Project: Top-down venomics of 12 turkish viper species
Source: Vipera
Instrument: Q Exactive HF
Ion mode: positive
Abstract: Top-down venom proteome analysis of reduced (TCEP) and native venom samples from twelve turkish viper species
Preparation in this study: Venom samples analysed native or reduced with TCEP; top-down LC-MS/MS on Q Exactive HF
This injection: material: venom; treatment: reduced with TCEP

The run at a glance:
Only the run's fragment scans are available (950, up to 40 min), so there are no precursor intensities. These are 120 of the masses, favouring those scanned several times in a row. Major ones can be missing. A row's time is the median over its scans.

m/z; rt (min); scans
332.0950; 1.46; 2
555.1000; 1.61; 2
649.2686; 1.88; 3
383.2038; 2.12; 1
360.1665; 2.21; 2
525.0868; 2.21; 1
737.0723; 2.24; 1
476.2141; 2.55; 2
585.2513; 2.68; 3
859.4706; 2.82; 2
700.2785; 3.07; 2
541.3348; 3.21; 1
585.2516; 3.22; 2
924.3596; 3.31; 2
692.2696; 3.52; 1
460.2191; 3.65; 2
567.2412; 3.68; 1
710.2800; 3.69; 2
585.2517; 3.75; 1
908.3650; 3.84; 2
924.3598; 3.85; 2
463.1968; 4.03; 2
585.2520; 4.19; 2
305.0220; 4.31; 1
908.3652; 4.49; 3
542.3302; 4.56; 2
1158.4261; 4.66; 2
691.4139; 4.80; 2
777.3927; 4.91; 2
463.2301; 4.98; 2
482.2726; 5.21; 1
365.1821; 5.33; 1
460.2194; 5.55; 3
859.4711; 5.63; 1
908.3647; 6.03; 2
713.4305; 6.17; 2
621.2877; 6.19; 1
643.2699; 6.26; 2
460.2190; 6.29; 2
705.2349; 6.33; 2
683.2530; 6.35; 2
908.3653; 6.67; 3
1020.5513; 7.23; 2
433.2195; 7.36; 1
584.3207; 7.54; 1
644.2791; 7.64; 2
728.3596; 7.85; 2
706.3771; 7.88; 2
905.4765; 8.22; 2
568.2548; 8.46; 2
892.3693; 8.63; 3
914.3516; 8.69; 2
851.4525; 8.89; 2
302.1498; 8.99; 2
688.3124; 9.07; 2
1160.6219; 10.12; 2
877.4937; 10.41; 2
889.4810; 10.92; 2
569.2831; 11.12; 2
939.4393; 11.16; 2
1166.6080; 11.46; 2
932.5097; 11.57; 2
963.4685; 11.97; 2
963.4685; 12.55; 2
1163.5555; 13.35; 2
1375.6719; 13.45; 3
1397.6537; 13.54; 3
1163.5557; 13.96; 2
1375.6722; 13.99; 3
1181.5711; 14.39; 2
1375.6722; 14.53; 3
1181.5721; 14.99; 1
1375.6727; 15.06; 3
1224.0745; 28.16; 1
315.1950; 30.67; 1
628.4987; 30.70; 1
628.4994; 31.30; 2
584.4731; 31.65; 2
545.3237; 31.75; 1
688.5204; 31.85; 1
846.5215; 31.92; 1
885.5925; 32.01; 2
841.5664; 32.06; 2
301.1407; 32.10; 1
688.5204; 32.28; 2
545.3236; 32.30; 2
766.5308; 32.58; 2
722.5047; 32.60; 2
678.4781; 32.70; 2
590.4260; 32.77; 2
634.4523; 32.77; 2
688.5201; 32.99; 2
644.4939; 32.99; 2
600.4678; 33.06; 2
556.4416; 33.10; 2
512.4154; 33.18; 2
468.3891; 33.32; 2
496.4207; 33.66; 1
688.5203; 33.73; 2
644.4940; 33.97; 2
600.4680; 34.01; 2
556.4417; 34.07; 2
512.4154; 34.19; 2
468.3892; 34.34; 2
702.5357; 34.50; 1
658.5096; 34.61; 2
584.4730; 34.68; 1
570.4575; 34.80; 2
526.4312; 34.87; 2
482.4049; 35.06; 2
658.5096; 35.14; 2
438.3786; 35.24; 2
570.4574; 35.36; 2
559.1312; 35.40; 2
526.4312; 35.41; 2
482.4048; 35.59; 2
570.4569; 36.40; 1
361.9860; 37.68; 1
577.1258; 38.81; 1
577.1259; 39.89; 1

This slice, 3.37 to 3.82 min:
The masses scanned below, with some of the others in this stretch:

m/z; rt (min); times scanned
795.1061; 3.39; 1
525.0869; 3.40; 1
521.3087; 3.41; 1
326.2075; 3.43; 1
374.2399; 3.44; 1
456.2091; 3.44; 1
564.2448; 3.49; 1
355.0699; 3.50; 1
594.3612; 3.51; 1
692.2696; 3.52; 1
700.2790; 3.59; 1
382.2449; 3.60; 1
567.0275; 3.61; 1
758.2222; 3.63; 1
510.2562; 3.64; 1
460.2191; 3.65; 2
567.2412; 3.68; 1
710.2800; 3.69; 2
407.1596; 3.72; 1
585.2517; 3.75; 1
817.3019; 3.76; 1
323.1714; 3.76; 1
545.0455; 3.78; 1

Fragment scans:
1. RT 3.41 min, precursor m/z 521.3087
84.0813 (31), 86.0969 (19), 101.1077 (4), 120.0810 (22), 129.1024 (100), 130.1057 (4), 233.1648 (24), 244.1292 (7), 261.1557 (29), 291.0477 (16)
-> C25H41N6O6+; most likely C25H40N6O6 as [M+H]+. No structure assigned. Class: Polypeptides.
Fragment ions: 84.0813 C5H10N+; 86.0969 C5H12N+; 101.1077 C5H13N2+; 120.0810 C8H10N+; 129.1024 C6H13N2O+; 233.1648 C14H21N2O+; 244.1292 C10H18N3O4+; 261.1557 C10H21N4O4+

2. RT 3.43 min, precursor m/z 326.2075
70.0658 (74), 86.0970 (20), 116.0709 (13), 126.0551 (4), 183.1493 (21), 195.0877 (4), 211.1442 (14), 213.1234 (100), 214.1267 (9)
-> Tentatively Ile-Pro-Pro, CCC(C)C(N)C(=O)N1CCCC1C(=O)N1CCCC1C(=O)O or a related isomer (C16H27N3O4, [M+H]+). Class: Polypeptides.
Fragment ions: 70.0658 C4H8N+; 86.0970 C5H12N+; 116.0709 C5H10NO2+; 126.0551 C6H8NO2+; 183.1493 C10H19N2O+; 211.1442 C11H19N2O2+; 213.1234 C10H17N2O3+

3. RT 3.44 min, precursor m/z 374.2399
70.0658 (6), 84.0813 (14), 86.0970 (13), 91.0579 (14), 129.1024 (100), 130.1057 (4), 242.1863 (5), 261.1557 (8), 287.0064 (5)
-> Tentatively Asn-Lys-Leu, CC(C)CC(NC(=O)C(CCCCN)NC(=O)C(N)CC(N)=O)C(=O)O or a related isomer (C16H31N5O5, [M+H]+). Class: Polypeptides.
Fragment ions: 70.0658 C4H8N+; 84.0813 C5H10N+; 86.0970 C5H12N+; 129.1024 C6H13N2O+; 242.1863 C12H24N3O2+; 261.1557 C10H21N4O4+

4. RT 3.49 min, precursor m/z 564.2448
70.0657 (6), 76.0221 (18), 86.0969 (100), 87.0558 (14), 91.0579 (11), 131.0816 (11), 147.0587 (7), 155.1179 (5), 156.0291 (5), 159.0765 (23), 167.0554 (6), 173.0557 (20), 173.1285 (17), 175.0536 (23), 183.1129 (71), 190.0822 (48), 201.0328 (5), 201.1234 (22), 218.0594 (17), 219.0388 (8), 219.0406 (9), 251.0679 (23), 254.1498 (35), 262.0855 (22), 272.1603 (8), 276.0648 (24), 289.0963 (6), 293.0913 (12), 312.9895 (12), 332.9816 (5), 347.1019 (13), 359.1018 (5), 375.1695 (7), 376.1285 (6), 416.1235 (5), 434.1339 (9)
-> Fragments with one fitting formula: 173.0557 C6H9N2O4+, 159.0765 C6H11N2O3+, 131.0816 C5H11N2O2+, 87.0558 C3H7N2O+, 86.0969 C5H12N+, 70.0657 C4H8N+. No confident formula. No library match.

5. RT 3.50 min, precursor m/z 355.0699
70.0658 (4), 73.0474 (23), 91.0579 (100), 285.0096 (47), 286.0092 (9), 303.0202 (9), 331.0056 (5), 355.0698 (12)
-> Likely siloxane background ion.

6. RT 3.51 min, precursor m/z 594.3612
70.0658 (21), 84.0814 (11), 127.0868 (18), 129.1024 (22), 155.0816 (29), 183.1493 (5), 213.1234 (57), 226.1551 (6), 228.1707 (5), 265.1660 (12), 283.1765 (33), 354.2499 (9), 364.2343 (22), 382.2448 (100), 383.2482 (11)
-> C28H48N7O7+; most likely C28H47N7O7 as [M+H]+. No structure assigned. Class: Polypeptides.
Fragment ions: 70.0658 C4H8N+; 84.0814 C5H10N+; 127.0868 C6H11N2O+; 129.1024 C6H13N2O+; 155.0816 C7H11N2O2+; 183.1493 C10H19N2O+; 213.1234 C10H17N2O3+; 226.1551 C11H20N3O2+; 228.1707 C11H22N3O2+; 382.2448 C18H32N5O4+
Possible structures for C28H47N7O7 [M+H]+ (probability): CC(C)C(NC(=O)C(CCCCN)NC(=O)C1CCCN1C(=O)CN)C(=O)N1CCCC1C(=O)N1CCCC1C(=O)O (in silico), p=18%; something else, p=82%

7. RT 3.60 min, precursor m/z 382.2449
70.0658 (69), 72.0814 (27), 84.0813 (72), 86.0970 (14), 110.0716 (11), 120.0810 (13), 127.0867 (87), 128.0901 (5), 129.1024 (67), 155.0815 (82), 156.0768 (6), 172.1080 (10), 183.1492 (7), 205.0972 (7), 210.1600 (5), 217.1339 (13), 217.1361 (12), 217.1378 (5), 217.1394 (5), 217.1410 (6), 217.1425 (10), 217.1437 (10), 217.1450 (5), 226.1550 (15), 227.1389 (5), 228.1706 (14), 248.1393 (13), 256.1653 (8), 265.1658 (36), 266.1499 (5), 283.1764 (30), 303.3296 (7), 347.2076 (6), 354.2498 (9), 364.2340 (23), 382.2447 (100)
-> Tentative formulas, best first: C18H32N5O4+, score 0.81. If right, neutral C18H31N5O4, [M+H]+. Under C18H32N5O4+: assigned product ions: 364.2340 C18H30N5O3+, 354.2498 C17H32N5O3+, 347.2076 C18H27N4O3+, 283.1764 C13H23N4O3+, 266.1499 C13H20N3O3+, 265.1658 C13H21N4O2+, 256.1653 C12H22N3O3+, 248.1393 C13H18N3O2+, 228.1706 C11H22N3O2+, 227.1389 C11H19N2O3+, 226.1550 C11H20N3O2+, 217.1437 C11H21O4+, 217.1339 C13H17N2O+, 210.1600 C11H20N3O+, 205.0972 C11H13N2O2+, 183.1492 C10H19N2O+, 172.1080 C7H14N3O2+, 156.0768 C6H10N3O2+, 155.0815 C7H11N2O2+, 129.1024 C6H13N2O+, 127.0867 C6H11N2O+, 120.0810 C8H10N+, 110.0716 C5H8N3+, 86.0970 C5H12N+, 84.0813 C5H10N+, 72.0814 C4H10N+, 70.0658 C4H8N+. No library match.

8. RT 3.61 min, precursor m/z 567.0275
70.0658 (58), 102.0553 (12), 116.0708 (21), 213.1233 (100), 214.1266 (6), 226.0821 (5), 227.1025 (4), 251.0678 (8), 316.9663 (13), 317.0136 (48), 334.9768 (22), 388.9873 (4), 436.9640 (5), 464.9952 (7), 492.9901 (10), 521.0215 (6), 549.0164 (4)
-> Fragments with one fitting formula: 116.0708 C5H10NO2+, 102.0553 C4H8NO2+, 70.0658 C4H8N+. No confident formula. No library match.

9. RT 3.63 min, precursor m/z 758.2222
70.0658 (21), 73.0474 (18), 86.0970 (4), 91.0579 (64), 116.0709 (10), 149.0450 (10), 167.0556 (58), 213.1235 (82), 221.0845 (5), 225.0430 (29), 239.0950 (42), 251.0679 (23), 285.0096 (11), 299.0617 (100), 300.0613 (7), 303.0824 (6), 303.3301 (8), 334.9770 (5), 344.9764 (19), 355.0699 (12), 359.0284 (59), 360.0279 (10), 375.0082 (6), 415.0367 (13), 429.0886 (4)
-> Likely siloxane background ion.

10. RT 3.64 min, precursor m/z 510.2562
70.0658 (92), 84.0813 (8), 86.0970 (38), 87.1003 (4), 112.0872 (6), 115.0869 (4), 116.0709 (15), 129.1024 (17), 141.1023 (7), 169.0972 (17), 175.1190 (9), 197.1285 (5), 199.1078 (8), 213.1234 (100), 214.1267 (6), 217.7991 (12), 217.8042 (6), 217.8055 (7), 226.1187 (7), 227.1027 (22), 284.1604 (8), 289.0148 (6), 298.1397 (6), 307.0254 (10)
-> Fragments with one fitting formula: 129.1024 C6H13N2O+, 116.0709 C5H10NO2+, 112.0872 C5H10N3+, 86.0970 C5H12N+, 84.0813 C5H10N+, 70.0658 C4H8N+. No confident formula. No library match.

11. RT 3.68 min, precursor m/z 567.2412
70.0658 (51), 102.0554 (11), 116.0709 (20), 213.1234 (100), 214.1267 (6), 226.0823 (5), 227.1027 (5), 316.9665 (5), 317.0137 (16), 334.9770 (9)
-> Best ion formula, uncertain: C24H35N6O10+.
Fragment ions: 70.0658 C4H8N+; 102.0554 C4H8NO2+; 116.0709 C5H10NO2+; 213.1234 C10H17N2O3+; 226.0823 C9H12N3O4+; 227.1027 C10H15N2O4+; 317.0137 C9H7N3O10+•

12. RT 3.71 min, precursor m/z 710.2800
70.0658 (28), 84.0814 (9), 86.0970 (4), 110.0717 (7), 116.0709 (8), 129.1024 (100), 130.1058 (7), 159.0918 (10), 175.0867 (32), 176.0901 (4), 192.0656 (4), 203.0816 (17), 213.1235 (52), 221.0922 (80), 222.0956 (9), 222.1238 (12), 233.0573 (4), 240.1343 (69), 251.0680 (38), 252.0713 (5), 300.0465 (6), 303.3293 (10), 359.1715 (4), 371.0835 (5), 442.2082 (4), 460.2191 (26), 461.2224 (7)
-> Fragments with one fitting formula: 159.0918 C10H11N2+, 129.1024 C6H13N2O+, 116.0709 C5H10NO2+, 110.0717 C5H8N3+, 84.0814 C5H10N+, 70.0658 C4H8N+. No confident formula. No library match.

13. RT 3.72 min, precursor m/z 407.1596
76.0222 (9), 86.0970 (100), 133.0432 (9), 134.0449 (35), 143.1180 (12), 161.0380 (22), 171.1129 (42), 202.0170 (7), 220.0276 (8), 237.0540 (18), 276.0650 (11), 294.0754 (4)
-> C15H27N4O7S+; most likely C15H26N4O7S as [M+H]+. No structure assigned.
Fragment ions: 76.0222 C2H6NS+; 86.0970 C5H12N+; 133.0432 C4H9N2OS+; 134.0449 C4H8NO4+; 143.1180 C7H15N2O+; 161.0380 C5H9N2O2S+; 171.1129 C8H15N2O2+; 202.0170 C7H8NO4S+; 220.0276 C7H10NO5S+; 237.0540 C7H13N2O5S+; 276.0650 C9H14N3O5S+; 294.0754 C9H16N3O6S+

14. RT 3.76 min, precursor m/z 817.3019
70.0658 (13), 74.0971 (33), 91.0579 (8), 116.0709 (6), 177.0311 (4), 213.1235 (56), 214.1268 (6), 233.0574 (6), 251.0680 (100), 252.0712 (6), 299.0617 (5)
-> Fragments with one fitting formula: 116.0709 C5H10NO2+, 74.0971 C4H12N+, 70.0658 C4H8N+. No confident formula. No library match.

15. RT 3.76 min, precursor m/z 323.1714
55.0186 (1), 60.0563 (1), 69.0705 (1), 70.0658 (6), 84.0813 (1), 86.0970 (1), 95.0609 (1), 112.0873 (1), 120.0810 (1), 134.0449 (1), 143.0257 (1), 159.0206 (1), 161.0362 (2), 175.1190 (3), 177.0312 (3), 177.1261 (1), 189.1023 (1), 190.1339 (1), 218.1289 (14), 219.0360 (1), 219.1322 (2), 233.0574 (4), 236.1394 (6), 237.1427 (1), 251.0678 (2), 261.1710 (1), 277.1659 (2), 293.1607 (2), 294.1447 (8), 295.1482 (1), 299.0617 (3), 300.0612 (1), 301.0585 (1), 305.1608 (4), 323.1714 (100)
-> C15H23N4O4+; most likely C15H22N4O4 as [M+H]+. No structure assigned.
Fragment ions: 55.0186 C3H3O+; 69.0705 C5H9+; 70.0658 C4H8N+; 84.0813 C5H10N+; 86.0970 C5H12N+; 95.0609 C5H7N2+; 112.0873 C5H10N3+; 120.0810 C8H10N+; 134.0449 C4H8NO4+; 175.1190 C6H15N4O2+; 189.1023 C11H13N2O+; 190.1339 C11H16N3+; 218.1289 C12H16N3O+; 236.1394 C12H18N3O2+ loss of C3H5NO2; 261.1710 C14H21N4O+ loss of CH2O3; 277.1659 C14H21N4O2+ loss of CH2O2; 293.1607 C14H21N4O3+ loss of CH2O; 294.1447 C14H20N3O4+ loss of CH3N; 305.1608 C15H21N4O3+ loss of H2O; 323.1714 C15H23N4O4+ (precursor)

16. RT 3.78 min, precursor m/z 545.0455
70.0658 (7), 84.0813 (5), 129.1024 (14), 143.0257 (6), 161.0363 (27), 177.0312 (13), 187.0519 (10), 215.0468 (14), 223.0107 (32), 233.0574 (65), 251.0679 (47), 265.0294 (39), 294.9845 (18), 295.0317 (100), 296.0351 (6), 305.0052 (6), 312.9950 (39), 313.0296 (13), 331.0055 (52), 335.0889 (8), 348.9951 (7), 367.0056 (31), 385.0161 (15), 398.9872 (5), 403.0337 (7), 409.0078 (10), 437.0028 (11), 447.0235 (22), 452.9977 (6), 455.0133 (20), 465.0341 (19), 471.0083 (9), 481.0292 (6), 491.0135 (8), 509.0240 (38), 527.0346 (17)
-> Fragments with one fitting formula: 84.0813 C5H10N+, 70.0658 C4H8N+. No confident formula. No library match.

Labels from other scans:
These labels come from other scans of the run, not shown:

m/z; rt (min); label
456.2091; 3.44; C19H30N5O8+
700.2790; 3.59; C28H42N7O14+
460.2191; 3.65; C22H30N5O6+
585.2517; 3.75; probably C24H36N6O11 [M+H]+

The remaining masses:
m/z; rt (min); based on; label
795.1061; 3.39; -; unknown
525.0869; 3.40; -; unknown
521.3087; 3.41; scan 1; probably C25H40N6O6 [M+H]+
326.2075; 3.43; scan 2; tentatively Ile-Pro-Pro or an isomer, C16H27N3O4 [M+H]+
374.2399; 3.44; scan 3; tentatively Asn-Lys-Leu or an isomer, C16H31N5O5 [M+H]+
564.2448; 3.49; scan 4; unknown
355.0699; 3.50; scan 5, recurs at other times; probably a siloxane background ion (perhaps background, or a peak's tail)
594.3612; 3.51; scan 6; probably C28H47N7O7 [M+H]+
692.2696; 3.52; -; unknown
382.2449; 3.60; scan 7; unknown
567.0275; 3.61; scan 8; unknown
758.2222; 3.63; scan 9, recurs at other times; probably a siloxane background ion (perhaps background, or a peak's tail)
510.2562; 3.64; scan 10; unknown
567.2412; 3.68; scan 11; tentatively C24H35N6O10+
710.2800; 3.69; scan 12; unknown
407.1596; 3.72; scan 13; probably C15H26N4O7S [M+H]+
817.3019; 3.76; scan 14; unknown
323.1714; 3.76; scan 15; probably C15H22N4O4 [M+H]+
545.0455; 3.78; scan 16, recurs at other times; unknown (perhaps background, or a peak's tail)